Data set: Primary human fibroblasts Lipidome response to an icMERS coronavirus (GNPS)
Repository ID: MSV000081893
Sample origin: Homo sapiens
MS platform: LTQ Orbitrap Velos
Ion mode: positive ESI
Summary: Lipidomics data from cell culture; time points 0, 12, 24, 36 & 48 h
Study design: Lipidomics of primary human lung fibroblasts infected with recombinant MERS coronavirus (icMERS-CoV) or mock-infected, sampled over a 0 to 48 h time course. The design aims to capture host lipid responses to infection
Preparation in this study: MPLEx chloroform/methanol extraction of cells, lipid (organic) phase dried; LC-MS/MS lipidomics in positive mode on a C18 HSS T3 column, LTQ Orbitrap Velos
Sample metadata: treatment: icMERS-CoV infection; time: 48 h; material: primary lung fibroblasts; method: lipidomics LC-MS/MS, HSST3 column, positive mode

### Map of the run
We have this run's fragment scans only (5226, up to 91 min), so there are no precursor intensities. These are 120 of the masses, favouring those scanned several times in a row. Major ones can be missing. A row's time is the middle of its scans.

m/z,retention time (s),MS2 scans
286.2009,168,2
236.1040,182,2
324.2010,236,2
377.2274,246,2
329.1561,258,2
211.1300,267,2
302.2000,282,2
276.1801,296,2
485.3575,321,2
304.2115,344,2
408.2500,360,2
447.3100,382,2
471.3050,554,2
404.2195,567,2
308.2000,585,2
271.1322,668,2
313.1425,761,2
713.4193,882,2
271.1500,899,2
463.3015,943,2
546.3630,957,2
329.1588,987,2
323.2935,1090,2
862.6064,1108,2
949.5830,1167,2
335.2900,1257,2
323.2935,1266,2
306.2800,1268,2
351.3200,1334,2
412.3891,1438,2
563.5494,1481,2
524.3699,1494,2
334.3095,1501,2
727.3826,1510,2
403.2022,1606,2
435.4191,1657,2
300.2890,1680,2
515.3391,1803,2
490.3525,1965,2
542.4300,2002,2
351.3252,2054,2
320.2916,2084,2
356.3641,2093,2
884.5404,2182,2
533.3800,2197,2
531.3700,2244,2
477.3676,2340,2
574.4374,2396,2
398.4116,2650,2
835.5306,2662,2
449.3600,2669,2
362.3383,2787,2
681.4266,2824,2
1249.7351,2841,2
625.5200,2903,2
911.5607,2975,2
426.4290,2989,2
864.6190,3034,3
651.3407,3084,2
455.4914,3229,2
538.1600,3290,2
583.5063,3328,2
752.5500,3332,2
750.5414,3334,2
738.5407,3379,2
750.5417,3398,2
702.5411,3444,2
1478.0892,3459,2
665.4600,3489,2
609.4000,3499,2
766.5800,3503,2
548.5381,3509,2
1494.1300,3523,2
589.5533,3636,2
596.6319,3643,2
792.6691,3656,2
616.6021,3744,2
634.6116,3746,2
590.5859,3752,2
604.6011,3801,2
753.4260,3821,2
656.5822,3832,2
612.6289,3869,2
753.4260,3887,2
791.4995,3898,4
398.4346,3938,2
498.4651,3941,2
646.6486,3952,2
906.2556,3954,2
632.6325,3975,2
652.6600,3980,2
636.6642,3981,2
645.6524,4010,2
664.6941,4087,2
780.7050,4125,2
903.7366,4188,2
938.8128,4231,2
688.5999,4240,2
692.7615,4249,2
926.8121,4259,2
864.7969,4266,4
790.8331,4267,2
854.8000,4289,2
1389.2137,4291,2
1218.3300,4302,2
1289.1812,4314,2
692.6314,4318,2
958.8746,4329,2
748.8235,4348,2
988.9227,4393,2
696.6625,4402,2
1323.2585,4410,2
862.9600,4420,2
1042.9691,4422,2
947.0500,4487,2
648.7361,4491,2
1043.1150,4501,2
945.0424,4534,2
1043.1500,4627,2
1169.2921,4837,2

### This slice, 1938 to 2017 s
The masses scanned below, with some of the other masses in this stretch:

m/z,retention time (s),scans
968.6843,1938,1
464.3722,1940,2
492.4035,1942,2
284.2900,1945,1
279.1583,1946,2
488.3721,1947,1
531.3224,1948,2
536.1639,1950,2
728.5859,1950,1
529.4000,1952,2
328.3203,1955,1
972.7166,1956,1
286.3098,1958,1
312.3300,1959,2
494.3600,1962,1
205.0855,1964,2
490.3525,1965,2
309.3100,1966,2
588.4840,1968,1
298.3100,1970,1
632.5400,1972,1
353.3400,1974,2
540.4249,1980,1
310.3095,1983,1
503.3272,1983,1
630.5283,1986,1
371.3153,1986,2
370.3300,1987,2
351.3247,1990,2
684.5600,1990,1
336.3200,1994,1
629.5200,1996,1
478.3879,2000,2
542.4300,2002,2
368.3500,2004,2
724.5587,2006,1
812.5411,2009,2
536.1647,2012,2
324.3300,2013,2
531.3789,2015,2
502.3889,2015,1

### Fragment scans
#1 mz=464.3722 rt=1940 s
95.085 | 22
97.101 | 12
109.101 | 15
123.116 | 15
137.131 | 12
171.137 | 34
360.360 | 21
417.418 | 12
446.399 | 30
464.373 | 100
The ion is C28H50NO4+. Confidence 0.90.
Annotated peaks: 464.373 C28H50NO4+ precursor; 360.360 C25H46N+; 171.137 C10H19O2+; 137.131 C10H17+; 123.116 C9H15+; 109.101 C8H13+; 97.101 C7H13+; 95.085 C7H11+

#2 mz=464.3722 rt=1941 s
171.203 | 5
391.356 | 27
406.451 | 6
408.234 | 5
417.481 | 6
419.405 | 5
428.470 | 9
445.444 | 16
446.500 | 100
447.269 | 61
Ion formula probably C28H50NO4+. This scan alone may not settle the call. Much of the strong signal is not assigned to this ion.

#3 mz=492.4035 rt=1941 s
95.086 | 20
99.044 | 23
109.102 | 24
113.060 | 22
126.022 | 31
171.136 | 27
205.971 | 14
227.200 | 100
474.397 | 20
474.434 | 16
Ion formula probably C30H54NO4+. This scan alone may not settle the call. Confidence 0.78.
Annotated peaks: 227.200 C14H27O2+; 113.060 C6H9O2+; 109.102 C8H13+; 99.044 C5H7O2+; 95.086 C7H11+

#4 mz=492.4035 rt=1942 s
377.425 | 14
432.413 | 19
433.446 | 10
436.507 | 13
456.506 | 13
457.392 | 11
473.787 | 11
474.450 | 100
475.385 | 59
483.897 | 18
Ion formula probably C30H54NO4+. This scan alone may not settle the call. Much of the strong signal is not assigned to this ion.

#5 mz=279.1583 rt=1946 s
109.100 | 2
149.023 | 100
[M+H]+ of C16H22O4; a weak lead is Dibutyl phthalate, CCCCOC(=O)c1ccccc1C(=O)OCCCC or something close to it. Confidence 0.52. Class: Benzene and substituted derivatives.
Annotated peaks: 149.023 C8H5O3+

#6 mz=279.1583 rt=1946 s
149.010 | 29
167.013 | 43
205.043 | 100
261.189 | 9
Ion formula probably C16H23O4+. Much of the strong signal is not assigned to this ion.

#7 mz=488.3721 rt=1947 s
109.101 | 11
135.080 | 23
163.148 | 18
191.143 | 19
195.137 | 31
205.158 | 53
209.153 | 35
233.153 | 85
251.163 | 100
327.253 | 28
Ion C30H50NO4+, likely [M+NH4]+ of C30H46O4; structure open. Confidence 0.97.
Annotated peaks: 327.253 C19H35O4+; 251.163 C15H23O3+; 233.153 C15H21O2+; 209.153 C13H21O2+; 205.158 C14H21O+; 195.137 C12H19O2+; 191.143 C13H19O+; 163.148 C12H19+; 135.080 C9H11O+; 109.101 C8H13+

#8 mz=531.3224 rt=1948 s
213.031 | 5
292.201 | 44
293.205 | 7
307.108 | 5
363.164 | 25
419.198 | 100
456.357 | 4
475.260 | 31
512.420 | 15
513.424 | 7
Ion formula probably C31H48O5P+. Confidence 0.62.
Annotated peaks: 475.260 C27H40O5P+ (C4H8 lost); 419.198 C23H32O5P+; 307.108 C16H20O4P+; 213.031 C9H10O4P+

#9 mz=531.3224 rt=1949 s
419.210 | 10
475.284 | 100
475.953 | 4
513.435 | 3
Ion formula probably C34H39N6+. Confidence 0.81.
Annotated peaks: 475.284 C32H35N4+ (C2H4N2 lost); 419.210 C27H25N5+•

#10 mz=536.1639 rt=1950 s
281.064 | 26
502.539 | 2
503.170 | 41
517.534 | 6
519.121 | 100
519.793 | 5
Reads as siloxane background ion. This scan alone may not settle the call. Confidence 0.93.

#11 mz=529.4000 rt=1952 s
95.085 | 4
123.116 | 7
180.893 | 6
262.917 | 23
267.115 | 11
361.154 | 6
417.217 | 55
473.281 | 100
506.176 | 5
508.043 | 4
Ion formula probably C32H53N2O4+. This scan alone may not settle the call. Much of the strong signal is not assigned to this ion.

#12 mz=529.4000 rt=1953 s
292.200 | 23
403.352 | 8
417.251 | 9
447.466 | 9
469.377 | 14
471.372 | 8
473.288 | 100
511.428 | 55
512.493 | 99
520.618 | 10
Ion formula probably C32H53N2O4+. This scan alone may not settle the call. Much of the strong signal is not assigned to this ion.

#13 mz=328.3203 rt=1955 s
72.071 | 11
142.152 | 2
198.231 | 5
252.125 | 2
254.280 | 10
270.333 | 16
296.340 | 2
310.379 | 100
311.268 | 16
Ion formula probably C20H42NO2+. Much of the strong signal is not assigned to this ion.

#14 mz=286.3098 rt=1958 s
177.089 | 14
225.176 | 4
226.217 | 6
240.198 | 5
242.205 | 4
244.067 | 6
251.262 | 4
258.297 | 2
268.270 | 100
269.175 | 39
Ion formula probably C18H40NO+. This scan alone may not settle the call. Much of the strong signal is not assigned to this ion.

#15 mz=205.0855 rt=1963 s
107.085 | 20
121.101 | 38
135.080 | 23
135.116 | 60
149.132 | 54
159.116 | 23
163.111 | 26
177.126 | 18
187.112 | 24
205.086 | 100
The ion is C12H13O3+. This scan alone may not settle the call.

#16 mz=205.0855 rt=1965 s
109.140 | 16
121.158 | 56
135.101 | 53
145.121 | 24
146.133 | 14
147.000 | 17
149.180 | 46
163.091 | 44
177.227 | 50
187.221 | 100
The ion is C12H13O3+. This scan alone may not settle the call. Much of the strong signal is not assigned to this ion.

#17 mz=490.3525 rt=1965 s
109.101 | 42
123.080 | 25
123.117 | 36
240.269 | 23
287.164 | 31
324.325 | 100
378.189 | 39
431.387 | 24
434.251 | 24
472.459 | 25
Low-mass fragments fit 123.117 C9H15+, 109.101 C8H13+. No formula scored well. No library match.

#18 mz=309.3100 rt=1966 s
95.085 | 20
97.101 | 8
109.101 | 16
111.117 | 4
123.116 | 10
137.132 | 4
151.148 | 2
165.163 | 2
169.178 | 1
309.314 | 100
Low-mass fragments fit 109.101 C8H13+, 97.101 C7H13+, 95.085 C7H11+. No formula scored well. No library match.

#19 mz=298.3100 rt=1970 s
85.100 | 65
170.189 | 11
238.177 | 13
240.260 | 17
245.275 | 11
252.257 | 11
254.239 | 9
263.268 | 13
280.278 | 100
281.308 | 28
Ion formula probably C19H40NO+.

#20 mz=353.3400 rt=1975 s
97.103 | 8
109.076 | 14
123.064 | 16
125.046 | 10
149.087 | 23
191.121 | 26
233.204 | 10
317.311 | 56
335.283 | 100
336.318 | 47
The ion is C23H45O2+. This scan alone may not settle the call. Much of the strong signal is not assigned to this ion.

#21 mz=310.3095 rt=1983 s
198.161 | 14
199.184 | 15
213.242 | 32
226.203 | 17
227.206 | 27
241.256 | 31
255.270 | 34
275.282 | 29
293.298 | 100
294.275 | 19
Ion formula probably C20H40NO+. This scan alone may not settle the call. Much of the strong signal is not assigned to this ion.

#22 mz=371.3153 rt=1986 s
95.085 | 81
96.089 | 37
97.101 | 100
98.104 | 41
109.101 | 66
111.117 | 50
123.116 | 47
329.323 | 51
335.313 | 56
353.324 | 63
Ion C22H43O4+, likely [M+H]+ of C22H42O4; structure open. This scan alone may not settle the call. Confidence 0.81.
Possible structures for C22H42O4 [M+H]+ (probability): 0.12 Di(2-ethylhexyl) adipate, CCCCC(CC)COC(=O)CCCCC(=O)OCC(CC)CCCC; 0.08 6-hexadecoxy-6-oxohexanoic acid, CCCCCCCCCCCCCCCCOC(=O)CCCCC(=O)O; 0.03 6-(2-hexyldecoxy)-6-oxohexanoic acid, CCCCCCCCC(CCCCCC)COC(=O)CCCCC(=O)O; 0.77 something else
Annotated peaks: 123.116 C9H15+; 111.117 C8H15+; 109.101 C8H13+; 97.101 C7H13+; 95.085 C7H11+

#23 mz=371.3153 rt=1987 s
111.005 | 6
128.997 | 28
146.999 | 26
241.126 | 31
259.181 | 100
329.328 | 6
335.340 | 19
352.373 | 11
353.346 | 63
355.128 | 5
Ion formula probably C22H43O4+. This scan alone may not settle the call. Much of the strong signal is not assigned to this ion.

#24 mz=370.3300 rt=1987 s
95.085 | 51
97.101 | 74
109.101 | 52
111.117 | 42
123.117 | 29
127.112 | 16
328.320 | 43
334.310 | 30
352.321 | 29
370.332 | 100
Ion C22H44NO3+, likely [M+H]+ of C22H43NO3; structure open. Confidence 0.95.
Annotated peaks: 370.332 C22H44NO3+ precursor; 352.321 C22H42NO2+ (H2O lost); 334.310 C22H40NO+ (2 H2O lost); 328.320 C20H42NO2+ (C2H2O lost); 127.112 C8H15O+; 123.117 C9H15+; 111.117 C8H15+; 109.101 C8H13+; 97.101 C7H13+; 95.085 C7H11+

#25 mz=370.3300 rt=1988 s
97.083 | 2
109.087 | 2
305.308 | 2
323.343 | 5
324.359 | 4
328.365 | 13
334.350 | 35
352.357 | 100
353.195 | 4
The ion is C22H44NO3+. This scan alone may not settle the call. Much of the strong signal is not assigned to this ion.

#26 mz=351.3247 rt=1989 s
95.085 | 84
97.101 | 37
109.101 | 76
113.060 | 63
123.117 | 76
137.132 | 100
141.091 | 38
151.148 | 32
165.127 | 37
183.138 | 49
The ion is C23H43O2+. Confidence 0.98.
Annotated peaks: 183.138 C11H19O2+; 165.127 C11H17O+; 151.148 C11H19+; 141.091 C8H13O2+; 137.132 C10H17+; 123.117 C9H15+; 113.060 C6H9O2+; 109.101 C8H13+; 97.101 C7H13+; 95.085 C7H11+

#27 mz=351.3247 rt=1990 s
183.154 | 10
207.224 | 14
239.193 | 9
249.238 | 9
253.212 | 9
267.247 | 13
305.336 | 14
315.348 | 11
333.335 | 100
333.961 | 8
The ion is C23H43O2+. This scan alone may not settle the call. Much of the strong signal is not assigned to this ion.

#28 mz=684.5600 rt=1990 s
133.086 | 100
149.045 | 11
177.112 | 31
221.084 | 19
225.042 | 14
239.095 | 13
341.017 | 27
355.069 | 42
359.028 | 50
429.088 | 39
Reads as siloxane background ion. Confidence 0.95.

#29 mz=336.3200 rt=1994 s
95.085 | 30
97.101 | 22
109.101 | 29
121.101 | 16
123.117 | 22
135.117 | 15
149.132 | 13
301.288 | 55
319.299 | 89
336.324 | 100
Low-mass fragments fit 135.117 C10H15+, 123.117 C9H15+, 121.101 C9H13+, 109.101 C8H13+, 97.101 C7H13+, 95.085 C7H11+. No formula scored well. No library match.

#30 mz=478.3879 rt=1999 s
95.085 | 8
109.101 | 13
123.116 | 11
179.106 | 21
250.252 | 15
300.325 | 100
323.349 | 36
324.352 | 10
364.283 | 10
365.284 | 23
Ion formula probably C29H52NO4+. Confidence 0.63.
Annotated peaks: 365.284 C26H37O+; 364.283 C22H38NO3+; 300.325 C19H42NO+; 250.252 C17H32N+; 179.106 C11H15O2+; 123.116 C9H15+; 109.101 C8H13+; 95.085 C7H11+

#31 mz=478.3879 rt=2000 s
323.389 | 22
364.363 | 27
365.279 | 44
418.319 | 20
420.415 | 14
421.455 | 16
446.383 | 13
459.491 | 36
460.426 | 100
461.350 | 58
Ion formula probably C29H52NO4+. This scan alone may not settle the call.

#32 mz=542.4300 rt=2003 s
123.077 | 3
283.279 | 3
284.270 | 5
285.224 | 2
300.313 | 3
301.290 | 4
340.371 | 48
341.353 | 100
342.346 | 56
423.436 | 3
Ion formula probably C31H58NO6+. What was isolated is the M+2 isotope of that ion. Confidence 0.54.

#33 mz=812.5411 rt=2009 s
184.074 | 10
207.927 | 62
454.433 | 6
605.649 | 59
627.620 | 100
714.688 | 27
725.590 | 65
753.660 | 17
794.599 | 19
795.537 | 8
Ion formula probably C44H79NO10P+. Much of the strong signal is not assigned to this ion.

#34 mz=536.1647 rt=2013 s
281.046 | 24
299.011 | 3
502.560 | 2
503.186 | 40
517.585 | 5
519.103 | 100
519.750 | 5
Reads as siloxane background ion. This scan alone may not settle the call. Confidence 0.93.

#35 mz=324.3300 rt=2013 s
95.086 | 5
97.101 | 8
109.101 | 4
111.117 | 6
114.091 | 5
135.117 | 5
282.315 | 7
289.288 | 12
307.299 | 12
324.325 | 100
Low-mass fragments fit 111.117 C8H15+, 109.101 C8H13+, 97.101 C7H13+, 95.086 C7H11+. No formula scored well. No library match.

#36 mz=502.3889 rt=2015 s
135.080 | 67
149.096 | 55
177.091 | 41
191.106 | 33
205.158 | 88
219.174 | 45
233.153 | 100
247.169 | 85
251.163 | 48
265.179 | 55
Ranked ion formulas (unconfirmed): C31H52NO4+ 0.69; C28H56NO4S+ 0.21. Assuming C31H52NO4+: fragment formulas: 265.179 C16H25O3+, 251.163 C15H23O3+, 247.169 C16H23O2+, 233.153 C15H21O2+, 219.174 C15H23O+, 205.158 C14H21O+, 191.106 C12H15O2+, 177.091 C11H13O2+, 149.096 C10H13O+, 135.080 C9H11O+. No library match.

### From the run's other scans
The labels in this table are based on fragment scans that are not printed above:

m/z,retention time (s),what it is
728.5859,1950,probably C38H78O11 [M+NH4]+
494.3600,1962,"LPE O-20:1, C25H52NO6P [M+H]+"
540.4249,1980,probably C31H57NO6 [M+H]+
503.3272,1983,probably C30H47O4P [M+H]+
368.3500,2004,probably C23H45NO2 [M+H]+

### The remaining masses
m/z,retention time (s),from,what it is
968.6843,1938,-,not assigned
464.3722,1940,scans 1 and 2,C28H50NO4+
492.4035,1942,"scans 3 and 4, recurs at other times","tentatively C30H54NO4+ (perhaps background, or a peak's tail)"
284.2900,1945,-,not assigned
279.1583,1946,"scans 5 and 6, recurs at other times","tentatively Dibutyl phthalate or an isomer, C16H22O4 [M+H]+, usually a lab contaminant (perhaps background, or a peak's tail)"
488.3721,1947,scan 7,probably C30H46O4 [M+NH4]+
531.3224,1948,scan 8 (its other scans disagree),tentatively C31H48O5P+
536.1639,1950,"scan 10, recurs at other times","probably a siloxane background ion (perhaps background, or a peak's tail)"
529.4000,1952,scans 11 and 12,tentatively C32H53N2O4+ (the spectrum may be mixed)
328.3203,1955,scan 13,tentatively C20H42NO2+ (the spectrum may be mixed)
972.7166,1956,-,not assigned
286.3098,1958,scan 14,tentatively C18H40NO+ (the spectrum may be mixed)
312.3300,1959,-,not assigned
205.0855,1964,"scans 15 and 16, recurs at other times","probably C12H13O3+ (perhaps background, or a peak's tail)"
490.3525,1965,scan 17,not assigned
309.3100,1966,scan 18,not assigned
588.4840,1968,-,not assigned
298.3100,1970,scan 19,tentatively C19H40NO+
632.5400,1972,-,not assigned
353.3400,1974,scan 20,probably C23H45O2+ (the spectrum may be mixed)
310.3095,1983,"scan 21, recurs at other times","tentatively C20H40NO+ (the spectrum may be mixed) (perhaps background, or a peak's tail)"
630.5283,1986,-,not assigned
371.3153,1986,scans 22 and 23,probably C22H42O4 [M+H]+
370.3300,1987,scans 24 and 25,probably C22H43NO3 [M+H]+
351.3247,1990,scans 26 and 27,C23H43O2+
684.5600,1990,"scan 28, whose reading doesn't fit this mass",not assigned
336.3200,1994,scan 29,not assigned
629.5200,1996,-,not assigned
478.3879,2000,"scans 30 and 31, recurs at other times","tentatively C29H52NO4+ (perhaps background, or a peak's tail)"
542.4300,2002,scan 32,perhaps an isotope peak of C31H58NO6+
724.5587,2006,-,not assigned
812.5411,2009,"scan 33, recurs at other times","tentatively C44H79NO10P+ (the spectrum may be mixed) (perhaps background, or a peak's tail)"
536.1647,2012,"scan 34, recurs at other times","probably a siloxane background ion (perhaps background, or a peak's tail)"
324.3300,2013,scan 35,not assigned
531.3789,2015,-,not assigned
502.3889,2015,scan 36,not assigned